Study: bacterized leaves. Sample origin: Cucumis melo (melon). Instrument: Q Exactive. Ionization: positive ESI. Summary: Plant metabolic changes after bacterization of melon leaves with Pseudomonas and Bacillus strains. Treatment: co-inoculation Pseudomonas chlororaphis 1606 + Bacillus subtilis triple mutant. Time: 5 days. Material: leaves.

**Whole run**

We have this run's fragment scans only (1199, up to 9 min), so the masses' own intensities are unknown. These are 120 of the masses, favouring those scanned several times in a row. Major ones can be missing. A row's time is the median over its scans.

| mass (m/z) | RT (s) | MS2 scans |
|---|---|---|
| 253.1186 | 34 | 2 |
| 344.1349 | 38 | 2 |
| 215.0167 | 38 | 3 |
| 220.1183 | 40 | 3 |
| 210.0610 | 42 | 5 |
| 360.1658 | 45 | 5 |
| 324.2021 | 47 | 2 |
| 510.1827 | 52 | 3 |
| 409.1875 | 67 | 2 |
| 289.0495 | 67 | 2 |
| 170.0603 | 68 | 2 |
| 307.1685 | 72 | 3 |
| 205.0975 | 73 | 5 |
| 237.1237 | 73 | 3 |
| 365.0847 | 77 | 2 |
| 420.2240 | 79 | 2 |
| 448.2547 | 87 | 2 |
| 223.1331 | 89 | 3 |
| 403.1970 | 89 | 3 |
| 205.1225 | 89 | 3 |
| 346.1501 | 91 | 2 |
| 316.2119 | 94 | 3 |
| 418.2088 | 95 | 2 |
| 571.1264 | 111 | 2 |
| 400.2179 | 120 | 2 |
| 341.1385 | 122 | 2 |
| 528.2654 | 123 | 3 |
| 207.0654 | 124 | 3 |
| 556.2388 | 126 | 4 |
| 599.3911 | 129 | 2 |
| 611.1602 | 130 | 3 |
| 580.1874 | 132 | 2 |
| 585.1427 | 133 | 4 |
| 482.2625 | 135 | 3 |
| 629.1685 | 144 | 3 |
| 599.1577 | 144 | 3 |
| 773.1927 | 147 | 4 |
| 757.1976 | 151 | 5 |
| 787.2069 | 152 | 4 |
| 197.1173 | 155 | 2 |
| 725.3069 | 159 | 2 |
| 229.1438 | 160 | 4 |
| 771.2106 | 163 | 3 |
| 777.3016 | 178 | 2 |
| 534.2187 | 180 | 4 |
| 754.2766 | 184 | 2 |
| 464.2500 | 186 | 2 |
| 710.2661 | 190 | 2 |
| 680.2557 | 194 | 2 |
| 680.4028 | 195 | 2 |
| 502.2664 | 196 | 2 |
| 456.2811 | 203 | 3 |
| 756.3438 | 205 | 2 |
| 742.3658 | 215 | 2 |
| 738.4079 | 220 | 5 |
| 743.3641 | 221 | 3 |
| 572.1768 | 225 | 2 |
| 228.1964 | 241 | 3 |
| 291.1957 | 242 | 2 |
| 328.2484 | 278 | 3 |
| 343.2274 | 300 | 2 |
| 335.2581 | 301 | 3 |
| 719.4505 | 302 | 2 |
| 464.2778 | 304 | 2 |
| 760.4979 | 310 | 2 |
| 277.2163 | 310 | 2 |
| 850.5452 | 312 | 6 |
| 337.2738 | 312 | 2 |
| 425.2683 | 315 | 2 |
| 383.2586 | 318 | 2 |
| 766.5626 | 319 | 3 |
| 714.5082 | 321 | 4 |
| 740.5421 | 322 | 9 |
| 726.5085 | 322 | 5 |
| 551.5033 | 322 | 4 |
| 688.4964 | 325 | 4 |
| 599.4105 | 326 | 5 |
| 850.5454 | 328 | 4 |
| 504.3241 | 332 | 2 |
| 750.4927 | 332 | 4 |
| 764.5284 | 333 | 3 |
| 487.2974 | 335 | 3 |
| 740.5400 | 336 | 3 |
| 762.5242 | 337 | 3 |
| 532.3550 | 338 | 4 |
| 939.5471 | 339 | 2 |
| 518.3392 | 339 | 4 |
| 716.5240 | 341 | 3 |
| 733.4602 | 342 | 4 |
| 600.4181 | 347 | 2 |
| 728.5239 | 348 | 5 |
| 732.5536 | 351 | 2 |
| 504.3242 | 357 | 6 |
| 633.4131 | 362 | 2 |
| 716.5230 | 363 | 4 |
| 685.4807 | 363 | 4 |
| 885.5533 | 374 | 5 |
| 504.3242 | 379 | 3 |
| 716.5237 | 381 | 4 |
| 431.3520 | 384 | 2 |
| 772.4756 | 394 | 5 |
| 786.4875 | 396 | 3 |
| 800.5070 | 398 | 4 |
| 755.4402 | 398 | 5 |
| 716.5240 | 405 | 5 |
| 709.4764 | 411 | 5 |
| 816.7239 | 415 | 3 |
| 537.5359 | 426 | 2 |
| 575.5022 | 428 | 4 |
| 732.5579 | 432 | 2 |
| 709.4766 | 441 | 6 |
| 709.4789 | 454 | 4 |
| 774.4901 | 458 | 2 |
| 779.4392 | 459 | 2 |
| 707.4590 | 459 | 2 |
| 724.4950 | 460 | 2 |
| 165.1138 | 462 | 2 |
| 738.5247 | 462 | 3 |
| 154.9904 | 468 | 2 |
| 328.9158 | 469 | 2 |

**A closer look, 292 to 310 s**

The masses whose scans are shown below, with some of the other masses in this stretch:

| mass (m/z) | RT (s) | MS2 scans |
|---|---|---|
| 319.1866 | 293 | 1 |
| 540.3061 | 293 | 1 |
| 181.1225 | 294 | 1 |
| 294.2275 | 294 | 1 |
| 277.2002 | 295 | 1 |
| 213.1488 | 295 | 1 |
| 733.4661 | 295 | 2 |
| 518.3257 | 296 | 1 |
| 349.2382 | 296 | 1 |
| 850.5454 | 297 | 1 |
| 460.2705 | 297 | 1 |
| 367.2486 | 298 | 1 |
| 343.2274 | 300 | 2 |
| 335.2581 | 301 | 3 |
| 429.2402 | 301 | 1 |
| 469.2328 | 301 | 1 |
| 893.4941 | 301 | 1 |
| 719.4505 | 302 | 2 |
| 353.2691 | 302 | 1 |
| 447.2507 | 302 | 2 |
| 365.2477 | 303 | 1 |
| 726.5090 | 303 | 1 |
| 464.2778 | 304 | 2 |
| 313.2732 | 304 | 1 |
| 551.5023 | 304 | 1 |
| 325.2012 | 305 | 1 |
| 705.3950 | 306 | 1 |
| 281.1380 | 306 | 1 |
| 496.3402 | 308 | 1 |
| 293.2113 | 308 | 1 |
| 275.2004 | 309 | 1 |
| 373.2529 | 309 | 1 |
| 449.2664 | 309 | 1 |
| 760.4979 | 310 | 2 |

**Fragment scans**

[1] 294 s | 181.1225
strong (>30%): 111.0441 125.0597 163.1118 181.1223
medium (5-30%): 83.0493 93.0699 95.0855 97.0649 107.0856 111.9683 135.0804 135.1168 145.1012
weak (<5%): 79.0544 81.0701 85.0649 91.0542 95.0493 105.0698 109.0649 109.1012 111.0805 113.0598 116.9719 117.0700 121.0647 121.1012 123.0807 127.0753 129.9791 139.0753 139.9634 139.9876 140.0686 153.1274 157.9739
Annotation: Composition C11H17O2+; not identified further.
Peaks:
- 81.0701 C6H9+
- 83.0493 C5H7O+ loss of C6H10O
- 93.0699 C7H9+ loss of C4H8O2
- 95.0855 C7H11+ loss of C4H6O2
- 97.0649 C6H9O+ loss of C5H8O
- 105.0698 C8H9+ loss of C3H8O2
- 107.0856 C8H11+ loss of C3H6O2
- 109.0649 C7H9O+ loss of C4H8O
- 111.0441 C6H7O2+ loss of C5H10
- 111.0805 C7H11O+ loss of C4H6O
- 121.0647 C8H9O+ loss of C3H8O
- 121.1012 C9H13+ loss of C2H4O2
- 125.0597 C7H9O2+ loss of C4H8
- 135.0804 C9H11O+ loss of C2H6O
- 135.1168 C10H15+ loss of CH2O2
- 145.1012 C11H13+ loss of 2 H2O
- 153.1274 C10H17O+ loss of CO
- 163.1118 C11H15O+ loss of H2O
- 181.1223 C11H17O2+ precursor

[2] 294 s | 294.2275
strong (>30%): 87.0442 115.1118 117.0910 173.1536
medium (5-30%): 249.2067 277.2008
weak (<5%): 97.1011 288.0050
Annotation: Likely formula C14H28O5 ([M+NH4]+, ion C14H32NO5+).
Peaks:
- 87.0442 C4H7O2+
- 115.1118 C7H15O+
- 117.0910 C6H13O2+
- 173.1536 C10H21O2+
- 249.2067 C13H29O4+ loss of CH3NO
- 277.2008 C14H29O5+ loss of NH3
Structure candidates for C14H28O5 [M+NH4]+, most likely first:
- 2-[2-(2-butoxypropoxy)propoxy]propyl formate, CCCCOC(C)COC(C)COC(C)COC=O, p=0.09
- CCCCOCC(C)OCC(C)OCC(C)OC=O (in silico), p=0.07
- CCCCOCCCOCCCOCCCOC=O (in silico), p=0.03
- 2-[2-(2-butan-2-yloxypropoxy)propoxy]propyl formate, CCC(C)OC(C)COC(C)COC(C)COC=O, p=0.03
- other, p=0.78

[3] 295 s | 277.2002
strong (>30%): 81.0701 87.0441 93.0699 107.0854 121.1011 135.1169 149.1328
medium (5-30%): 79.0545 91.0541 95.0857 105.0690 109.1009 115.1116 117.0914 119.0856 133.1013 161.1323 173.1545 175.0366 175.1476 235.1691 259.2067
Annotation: Appears at about the same time as scan 2, and together they fit one molecule, C14H28O5, as [M+NH4]+ there and [M+H]+ here. That would make the ion C14H29O5+.
Peaks:
- 79.0545 C6H7+
- 81.0701 C6H9+
- 87.0441 C4H7O2+
- 91.0541 C7H7+
- 93.0699 C7H9+
- 95.0857 C7H11+
- 105.0690 C8H9+
- 107.0854 C8H11+
- 109.1009 C8H13+
- 115.1116 C7H15O+
- 117.0914 C6H13O2+
- 119.0856 C9H11+
- 121.1011 C9H13+
- 133.1013 C10H13+
- 135.1169 C10H15+
- 149.1328 C11H17+
- 161.1323 C12H17+
- 173.1545 C10H21O2+
- 175.1476 C13H19+

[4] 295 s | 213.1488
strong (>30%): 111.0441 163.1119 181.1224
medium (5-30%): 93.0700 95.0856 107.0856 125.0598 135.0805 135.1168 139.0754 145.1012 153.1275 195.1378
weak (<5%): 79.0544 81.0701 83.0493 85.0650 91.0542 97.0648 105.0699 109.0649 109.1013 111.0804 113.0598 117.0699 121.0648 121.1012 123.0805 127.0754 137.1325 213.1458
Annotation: Likely formula C12H20O3 ([M+H]+, ion C12H21O3+).
Peaks:
- 83.0493 C5H7O+
- 85.0650 C5H9O+
- 93.0700 C7H9+
- 95.0856 C7H11+
- 107.0856 C8H11+
- 111.0441 C6H7O2+
- 125.0598 C7H9O2+ loss of C5H12O
- 135.0805 C9H11O+
- 135.1168 C10H15+ loss of C2H6O3
- 139.0754 C8H11O2+ loss of C4H10O
- 145.1012 C11H13+
- 153.1275 C10H17O+ loss of C2H4O2
- 163.1119 C11H15O+
- 181.1224 C11H17O2+ loss of CH4O
- 195.1378 C12H19O2+ loss of H2O

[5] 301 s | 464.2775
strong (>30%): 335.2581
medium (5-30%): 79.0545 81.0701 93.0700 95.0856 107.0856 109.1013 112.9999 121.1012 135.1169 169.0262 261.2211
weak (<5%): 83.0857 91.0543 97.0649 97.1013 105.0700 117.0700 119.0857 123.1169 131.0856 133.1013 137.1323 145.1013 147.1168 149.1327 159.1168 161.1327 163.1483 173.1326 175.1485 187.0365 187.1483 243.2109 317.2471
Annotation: Likely formula C22H39O7P ([M+NH4]+, ion C22H43NO7P+). Likely class: Glycerophospholipids.
Peaks:
- 79.0545 C6H7+
- 81.0701 C6H9+
- 91.0543 C7H7+
- 93.0700 C7H9+
- 95.0856 C7H11+
- 105.0700 C8H9+
- 107.0856 C8H11+
- 109.1013 C8H13+
- 112.9999 CH6O4P+
- 119.0857 C9H11+
- 121.1012 C9H13+
- 123.1169 C9H15+
- 133.1013 C10H13+
- 135.1169 C10H15+
- 169.0262 C4H10O5P+
- 187.0365 C4H12O6P+
- 261.2211 C18H29O+
- 335.2581 C21H35O3+
Structure candidates for C22H39O7P [M+NH4]+, most likely first:
- CCC=CCC=CCC=CCCCCCCCC(=O)OCC(O)COP(=O)(O)OC (in silico), p=0.16
- CCC=CCC=CCC=CCCCCCCCC(=O)OC(CO)COP(=O)(O)OC (in silico), p=0.03
- other, p=0.81

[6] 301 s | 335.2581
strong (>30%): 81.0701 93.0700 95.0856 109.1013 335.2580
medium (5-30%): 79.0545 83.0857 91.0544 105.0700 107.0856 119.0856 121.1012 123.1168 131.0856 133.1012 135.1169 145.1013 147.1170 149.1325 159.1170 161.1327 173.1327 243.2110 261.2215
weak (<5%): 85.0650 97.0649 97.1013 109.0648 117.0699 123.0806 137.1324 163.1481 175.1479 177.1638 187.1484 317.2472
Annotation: Composition C21H35O3+; not identified further.
Peaks:
- 79.0545 C6H7+
- 81.0701 C6H9+
- 83.0857 C6H11+
- 91.0544 C7H7+
- 93.0700 C7H9+
- 95.0856 C7H11+
- 97.0649 C6H9O+
- 97.1013 C7H13+
- 105.0700 C8H9+
- 107.0856 C8H11+
- 109.1013 C8H13+
- 117.0699 C9H9+
- 119.0856 C9H11+
- 121.1012 C9H13+
- 123.1168 C9H15+
- 131.0856 C10H11+
- 133.1012 C10H13+
- 135.1169 C10H15+
- 137.1324 C10H17+
- 145.1013 C11H13+
- 147.1170 C11H15+
- 149.1325 C11H17+
- 159.1170 C12H15+
- 161.1327 C12H17+
- 163.1481 C12H19+
- 173.1327 C13H17+
- 175.1479 C13H19+
- 187.1484 C14H19+
- 243.2110 C18H27+ loss of C3H8O3
- 261.2215 C18H29O+ loss of C3H6O2
- 317.2472 C21H33O2+ loss of H2O
- 335.2580 C21H35O3+ precursor

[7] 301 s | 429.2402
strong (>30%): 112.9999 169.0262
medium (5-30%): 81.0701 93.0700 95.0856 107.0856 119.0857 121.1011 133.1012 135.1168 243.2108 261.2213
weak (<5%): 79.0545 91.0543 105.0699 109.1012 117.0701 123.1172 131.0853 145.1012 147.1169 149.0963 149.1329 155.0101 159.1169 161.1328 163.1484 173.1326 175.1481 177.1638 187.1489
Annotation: Comes out with scan 5, and the two masses fit one molecule, C22H39O7P, as [M+NH4]+ there and [M+H-H2O]+ here. So this ion is probably C22H38O6P+.
Peaks:
- 79.0545 C6H7+
- 81.0701 C6H9+
- 93.0700 C7H9+
- 95.0856 C7H11+
- 107.0856 C8H11+
- 112.9999 CH6O4P+
- 119.0857 C9H11+
- 121.1011 C9H13+
- 133.1012 C10H13+
- 135.1168 C10H15+
- 149.1329 C11H17+
- 169.0262 C4H10O5P+
- 243.2108 C18H27+
- 261.2213 C18H29O+

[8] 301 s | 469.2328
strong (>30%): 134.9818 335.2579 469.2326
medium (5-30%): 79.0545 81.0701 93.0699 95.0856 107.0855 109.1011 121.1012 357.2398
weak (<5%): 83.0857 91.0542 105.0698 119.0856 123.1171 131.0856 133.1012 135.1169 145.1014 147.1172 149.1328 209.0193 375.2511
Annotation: Comes out with scan 5, and together they fit one molecule, C22H39O7P, as [M+NH4]+ there and [M+Na]+ here. The ion is then C22H39NaO7P+.
Peaks:
- 79.0545 C6H7+
- 81.0701 C6H9+
- 91.0542 C7H7+
- 93.0699 C7H9+
- 95.0856 C7H11+
- 105.0698 C8H9+
- 107.0855 C8H11+
- 109.1011 C8H13+
- 121.1012 C9H13+
- 134.9818 CH5NaO4P+
- 135.1169 C10H15+
- 335.2579 C21H35O3+
- 469.2326 C22H39NaO7P+ precursor

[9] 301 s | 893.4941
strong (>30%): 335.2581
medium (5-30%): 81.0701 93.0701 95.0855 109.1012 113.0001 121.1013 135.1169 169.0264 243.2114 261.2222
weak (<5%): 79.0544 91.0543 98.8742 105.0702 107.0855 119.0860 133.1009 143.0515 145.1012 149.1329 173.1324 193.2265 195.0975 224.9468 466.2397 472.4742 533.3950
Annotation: Comes out with scan 5, and together they fit one molecule, C22H39O7P, as [M+NH4]+ there and [2M+H]+ here. The ion is then C44H79O14P2+.
Peaks:
- 79.0544 C6H7+
- 81.0701 C6H9+
- 91.0543 C7H7+
- 93.0701 C7H9+
- 95.0855 C7H11+
- 107.0855 C8H11+
- 109.1012 C8H13+
- 113.0001 CH6O4P+
- 121.1013 C9H13+
- 135.1169 C10H15+
- 169.0264 C4H10O5P+
- 243.2114 C18H27+
- 261.2222 C18H29O+
- 335.2581 C21H35O3+
Structure candidates for C22H39O7P [2M+H]+, most likely first:
- CCC=CCC=CCC=CCCCCCCCC(=O)OCC(O)COP(=O)(O)OC (in silico), p=0.10
- CCC=CCC=CCC=CCCCCCCCC(=O)OC(CO)COP(=O)(O)OC (in silico), p=0.05
- other, p=0.85

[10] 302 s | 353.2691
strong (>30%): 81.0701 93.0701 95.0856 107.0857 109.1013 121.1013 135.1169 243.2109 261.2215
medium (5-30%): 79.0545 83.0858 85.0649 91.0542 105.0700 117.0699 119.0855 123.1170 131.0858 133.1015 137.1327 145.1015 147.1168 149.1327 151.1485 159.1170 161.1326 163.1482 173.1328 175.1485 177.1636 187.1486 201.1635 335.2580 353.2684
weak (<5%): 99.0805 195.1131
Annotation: Composition C21H37O4+; not identified further. Likely class: Fatty Acyls.
Peaks:
- 79.0545 C6H7+
- 81.0701 C6H9+
- 83.0858 C6H11+
- 85.0649 C5H9O+
- 91.0542 C7H7+
- 93.0701 C7H9+
- 95.0856 C7H11+
- 105.0700 C8H9+
- 107.0857 C8H11+
- 109.1013 C8H13+
- 117.0699 C9H9+
- 119.0855 C9H11+
- 121.1013 C9H13+
- 123.1170 C9H15+
- 131.0858 C10H11+
- 133.1015 C10H13+
- 135.1169 C10H15+
- 137.1327 C10H17+
- 145.1015 C11H13+
- 147.1168 C11H15+
- 149.1327 C11H17+
- 151.1485 C11H19+
- 159.1170 C12H15+
- 161.1326 C12H17+
- 163.1482 C12H19+
- 173.1328 C13H17+
- 175.1485 C13H19+
- 177.1636 C13H21+
- 187.1486 C14H19+
- 243.2109 C18H27+
- 261.2215 C18H29O+ loss of C3H8O3
- 335.2580 C21H35O3+ loss of H2O
- 353.2684 C21H37O4+ precursor

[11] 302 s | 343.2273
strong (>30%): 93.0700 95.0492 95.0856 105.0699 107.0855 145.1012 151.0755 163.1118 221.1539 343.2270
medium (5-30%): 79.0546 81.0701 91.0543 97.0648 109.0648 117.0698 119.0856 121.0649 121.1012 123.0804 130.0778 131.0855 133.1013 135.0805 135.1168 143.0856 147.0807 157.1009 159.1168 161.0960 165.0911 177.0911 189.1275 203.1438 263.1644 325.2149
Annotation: Composition C22H31O3+; not identified further.
Peaks:
- 79.0546 C6H7+
- 81.0701 C6H9+
- 91.0543 C7H7+
- 93.0700 C7H9+
- 95.0492 C6H7O+
- 95.0856 C7H11+
- 97.0648 C6H9O+
- 105.0699 C8H9+
- 107.0855 C8H11+
- 109.0648 C7H9O+
- 117.0698 C9H9+
- 119.0856 C9H11+
- 121.0649 C8H9O+
- 121.1012 C9H13+
- 123.0804 C8H11O+
- 130.0778 C10H10+•
- 131.0855 C10H11+
- 133.1013 C10H13+
- 135.0805 C9H11O+
- 135.1168 C10H15+
- 143.0856 C11H11+
- 145.1012 C11H13+
- 147.0807 C10H11O+
- 151.0755 C9H11O2+
- 157.1009 C12H13+
- 159.1168 C12H15+
- 161.0960 C11H13O+
- 163.1118 C11H15O+
- 165.0911 C10H13O2+
- 177.0911 C11H13O2+
- 189.1275 C13H17O+
- 203.1438 C14H19O+
- 221.1539 C14H21O2+
- 263.1644 C16H23O3+ loss of C6H8
- 343.2270 C22H31O3+ precursor

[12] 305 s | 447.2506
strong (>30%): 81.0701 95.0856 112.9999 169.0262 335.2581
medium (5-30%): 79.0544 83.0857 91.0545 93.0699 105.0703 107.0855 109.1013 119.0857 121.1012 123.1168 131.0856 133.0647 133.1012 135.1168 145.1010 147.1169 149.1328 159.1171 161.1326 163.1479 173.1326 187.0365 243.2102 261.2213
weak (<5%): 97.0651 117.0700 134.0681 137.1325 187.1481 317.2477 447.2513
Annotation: Appears at about the same time as scan 5, and together they fit one molecule, C22H39O7P, as [M+NH4]+ there and [M+H]+ here. That would make the ion C22H40O7P+.
Peaks:
- 79.0544 C6H7+
- 81.0701 C6H9+
- 83.0857 C6H11+
- 91.0545 C7H7+
- 93.0699 C7H9+
- 95.0856 C7H11+
- 105.0703 C8H9+
- 107.0855 C8H11+
- 109.1013 C8H13+
- 112.9999 CH6O4P+
- 119.0857 C9H11+
- 121.1012 C9H13+
- 123.1168 C9H15+
- 131.0856 C10H11+
- 133.0647 C9H9O+
- 133.1012 C10H13+
- 135.1168 C10H15+
- 137.1325 C10H17+
- 145.1010 C11H13+
- 147.1169 C11H15+
- 149.1328 C11H17+
- 159.1171 C12H15+
- 161.1326 C12H17+
- 163.1479 C12H19+
- 169.0262 C4H10O5P+
- 173.1326 C13H17+
- 187.0365 C4H12O6P+
- 187.1481 C14H19+
- 243.2102 C18H27+
- 261.2213 C18H29O+
- 335.2581 C21H35O3+
- 447.2513 C22H40O7P+ precursor
Structure candidates for C22H39O7P [M+H]+, most likely first:
- CCC=CCC=CCC=CCCCCCCCC(=O)OCC(O)COP(=O)(O)OC (in silico), p=0.11
- CCC=CCC=CCC=CCCCCCCCC(=O)OC(CO)COP(=O)(O)OC (in silico), p=0.04
- other, p=0.85

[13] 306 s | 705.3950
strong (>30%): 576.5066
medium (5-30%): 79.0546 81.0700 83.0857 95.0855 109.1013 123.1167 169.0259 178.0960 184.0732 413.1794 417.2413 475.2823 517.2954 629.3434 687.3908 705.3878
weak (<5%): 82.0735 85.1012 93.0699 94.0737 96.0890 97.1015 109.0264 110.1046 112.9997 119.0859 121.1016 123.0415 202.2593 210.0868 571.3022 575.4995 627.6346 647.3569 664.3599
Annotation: By mass alone: 123.1167 C9H15+, 109.1013 C8H13+, 95.0855 C7H11+, 83.0857 C6H11+, 81.0700 C6H9+, 79.0546 C6H7+.

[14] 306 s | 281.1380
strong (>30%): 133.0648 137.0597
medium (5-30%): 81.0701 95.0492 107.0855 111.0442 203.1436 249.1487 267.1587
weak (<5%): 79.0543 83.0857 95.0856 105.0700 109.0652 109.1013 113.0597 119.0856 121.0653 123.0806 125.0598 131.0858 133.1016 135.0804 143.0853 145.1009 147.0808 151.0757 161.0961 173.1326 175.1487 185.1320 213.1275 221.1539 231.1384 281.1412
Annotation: Best ion formula, uncertain: C15H21O5+.
Peaks:
- 81.0701 C6H9+
- 95.0492 C6H7O+
- 107.0855 C8H11+
- 111.0442 C6H7O2+
- 119.0856 C9H11+
- 133.0648 C9H9O+
- 135.0804 C9H11O+
- 137.0597 C8H9O2+
- 185.1320 C14H17+ loss of CH4O5
- 203.1436 C14H19O+ loss of CH2O4
- 281.1412 C15H21O5+ precursor

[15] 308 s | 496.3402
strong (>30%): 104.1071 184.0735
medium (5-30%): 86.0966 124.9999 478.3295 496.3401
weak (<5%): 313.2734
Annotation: lysophosphatidylcholine; LPC 16:0; C24H50NO7P; [M+H]+.
Peaks:
- 86.0966 C5H12N+
- 104.1071 C5H14NO+
- 124.9999 C2H6O4P+
- 184.0735 C5H15NO4P+
- 478.3295 C24H49NO6P+ loss of H2O
- 496.3401 C24H51NO7P+ precursor

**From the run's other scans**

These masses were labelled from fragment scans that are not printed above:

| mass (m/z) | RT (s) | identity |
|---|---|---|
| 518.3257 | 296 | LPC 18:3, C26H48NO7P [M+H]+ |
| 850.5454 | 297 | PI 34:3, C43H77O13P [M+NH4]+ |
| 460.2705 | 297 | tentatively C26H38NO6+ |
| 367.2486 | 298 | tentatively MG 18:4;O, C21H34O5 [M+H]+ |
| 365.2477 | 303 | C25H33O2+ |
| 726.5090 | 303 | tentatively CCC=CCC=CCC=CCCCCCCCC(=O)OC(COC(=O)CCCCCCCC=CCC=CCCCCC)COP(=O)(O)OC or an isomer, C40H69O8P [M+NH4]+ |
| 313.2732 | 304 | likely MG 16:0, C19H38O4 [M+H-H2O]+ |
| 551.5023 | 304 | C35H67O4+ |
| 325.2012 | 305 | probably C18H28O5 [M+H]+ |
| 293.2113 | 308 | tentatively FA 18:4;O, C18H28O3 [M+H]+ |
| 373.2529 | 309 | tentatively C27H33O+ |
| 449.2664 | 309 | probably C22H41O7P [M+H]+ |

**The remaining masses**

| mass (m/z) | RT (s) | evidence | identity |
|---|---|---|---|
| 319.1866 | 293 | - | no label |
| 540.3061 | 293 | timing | probably [M+Na]+ of the molecule that gives 518.3257 (LPC 18:3) |
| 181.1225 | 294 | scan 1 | C11H17O2+ |
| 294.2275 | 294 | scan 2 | probably C14H28O5 [M+NH4]+ |
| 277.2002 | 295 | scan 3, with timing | probably [M+H]+ of the molecule that gives 294.2275 (C14H28O5) |
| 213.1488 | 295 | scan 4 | probably C12H20O3 [M+H]+ |
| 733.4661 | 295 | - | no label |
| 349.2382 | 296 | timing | probably [M+H-H2O]+ of the molecule that gives 367.2486 (tentatively MG 18:4;O) |
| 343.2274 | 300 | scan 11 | C22H31O3+ |
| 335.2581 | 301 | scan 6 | C21H35O3+ |
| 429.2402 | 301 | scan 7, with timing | probably [M+H-H2O]+ of the molecule that gives 447.2507 (C22H39O7P) |
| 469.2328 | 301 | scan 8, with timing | probably [M+Na]+ of the molecule that gives 447.2507 (C22H39O7P) |
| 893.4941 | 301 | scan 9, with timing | probably [2M+H]+ of the molecule that gives 447.2507 (C22H39O7P) |
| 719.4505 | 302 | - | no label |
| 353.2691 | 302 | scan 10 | C21H37O4+ |
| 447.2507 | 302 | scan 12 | probably C22H39O7P [M+H]+ |
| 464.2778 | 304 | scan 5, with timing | probably [M+NH4]+ of the molecule that gives 447.2507 (C22H39O7P) |
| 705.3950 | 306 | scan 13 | no label |
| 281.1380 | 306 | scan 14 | tentatively C15H21O5+ |
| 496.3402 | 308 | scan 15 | LPC 16:0, C24H50NO7P [M+H]+ |
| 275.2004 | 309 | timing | probably [M+H-H2O]+ of the molecule that gives 293.2113 (tentatively FA 18:4;O) |
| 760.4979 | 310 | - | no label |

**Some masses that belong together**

- At 294 s, 2 masses probably come from one molecule, C14H28O5: 294.2275 [M+NH4]+ and 277.2002 [M+H]+.
- At 296 s, 2 masses probably come from one molecule, LPC 18:3 (C26H48NO7P): 518.3257 [M+H]+ and 540.3061 [M+Na]+.
- At 298 s, 2 masses probably come from one molecule, tentatively MG 18:4;O (C21H34O5): 367.2486 [M+H]+ and 349.2382 [M+H-H2O]+.
- At 302 s, 5 masses probably come from one molecule, C22H39O7P: 447.2507 [M+H]+, 469.2328 [M+Na]+, 464.2778 [M+NH4]+, 429.2402 [M+H-H2O]+ and 893.4941 [2M+H]+.
- At 308 s, 2 masses probably come from one molecule, tentatively FA 18:4;O (C18H28O3): 293.2113 [M+H]+ and 275.2004 [M+H-H2O]+.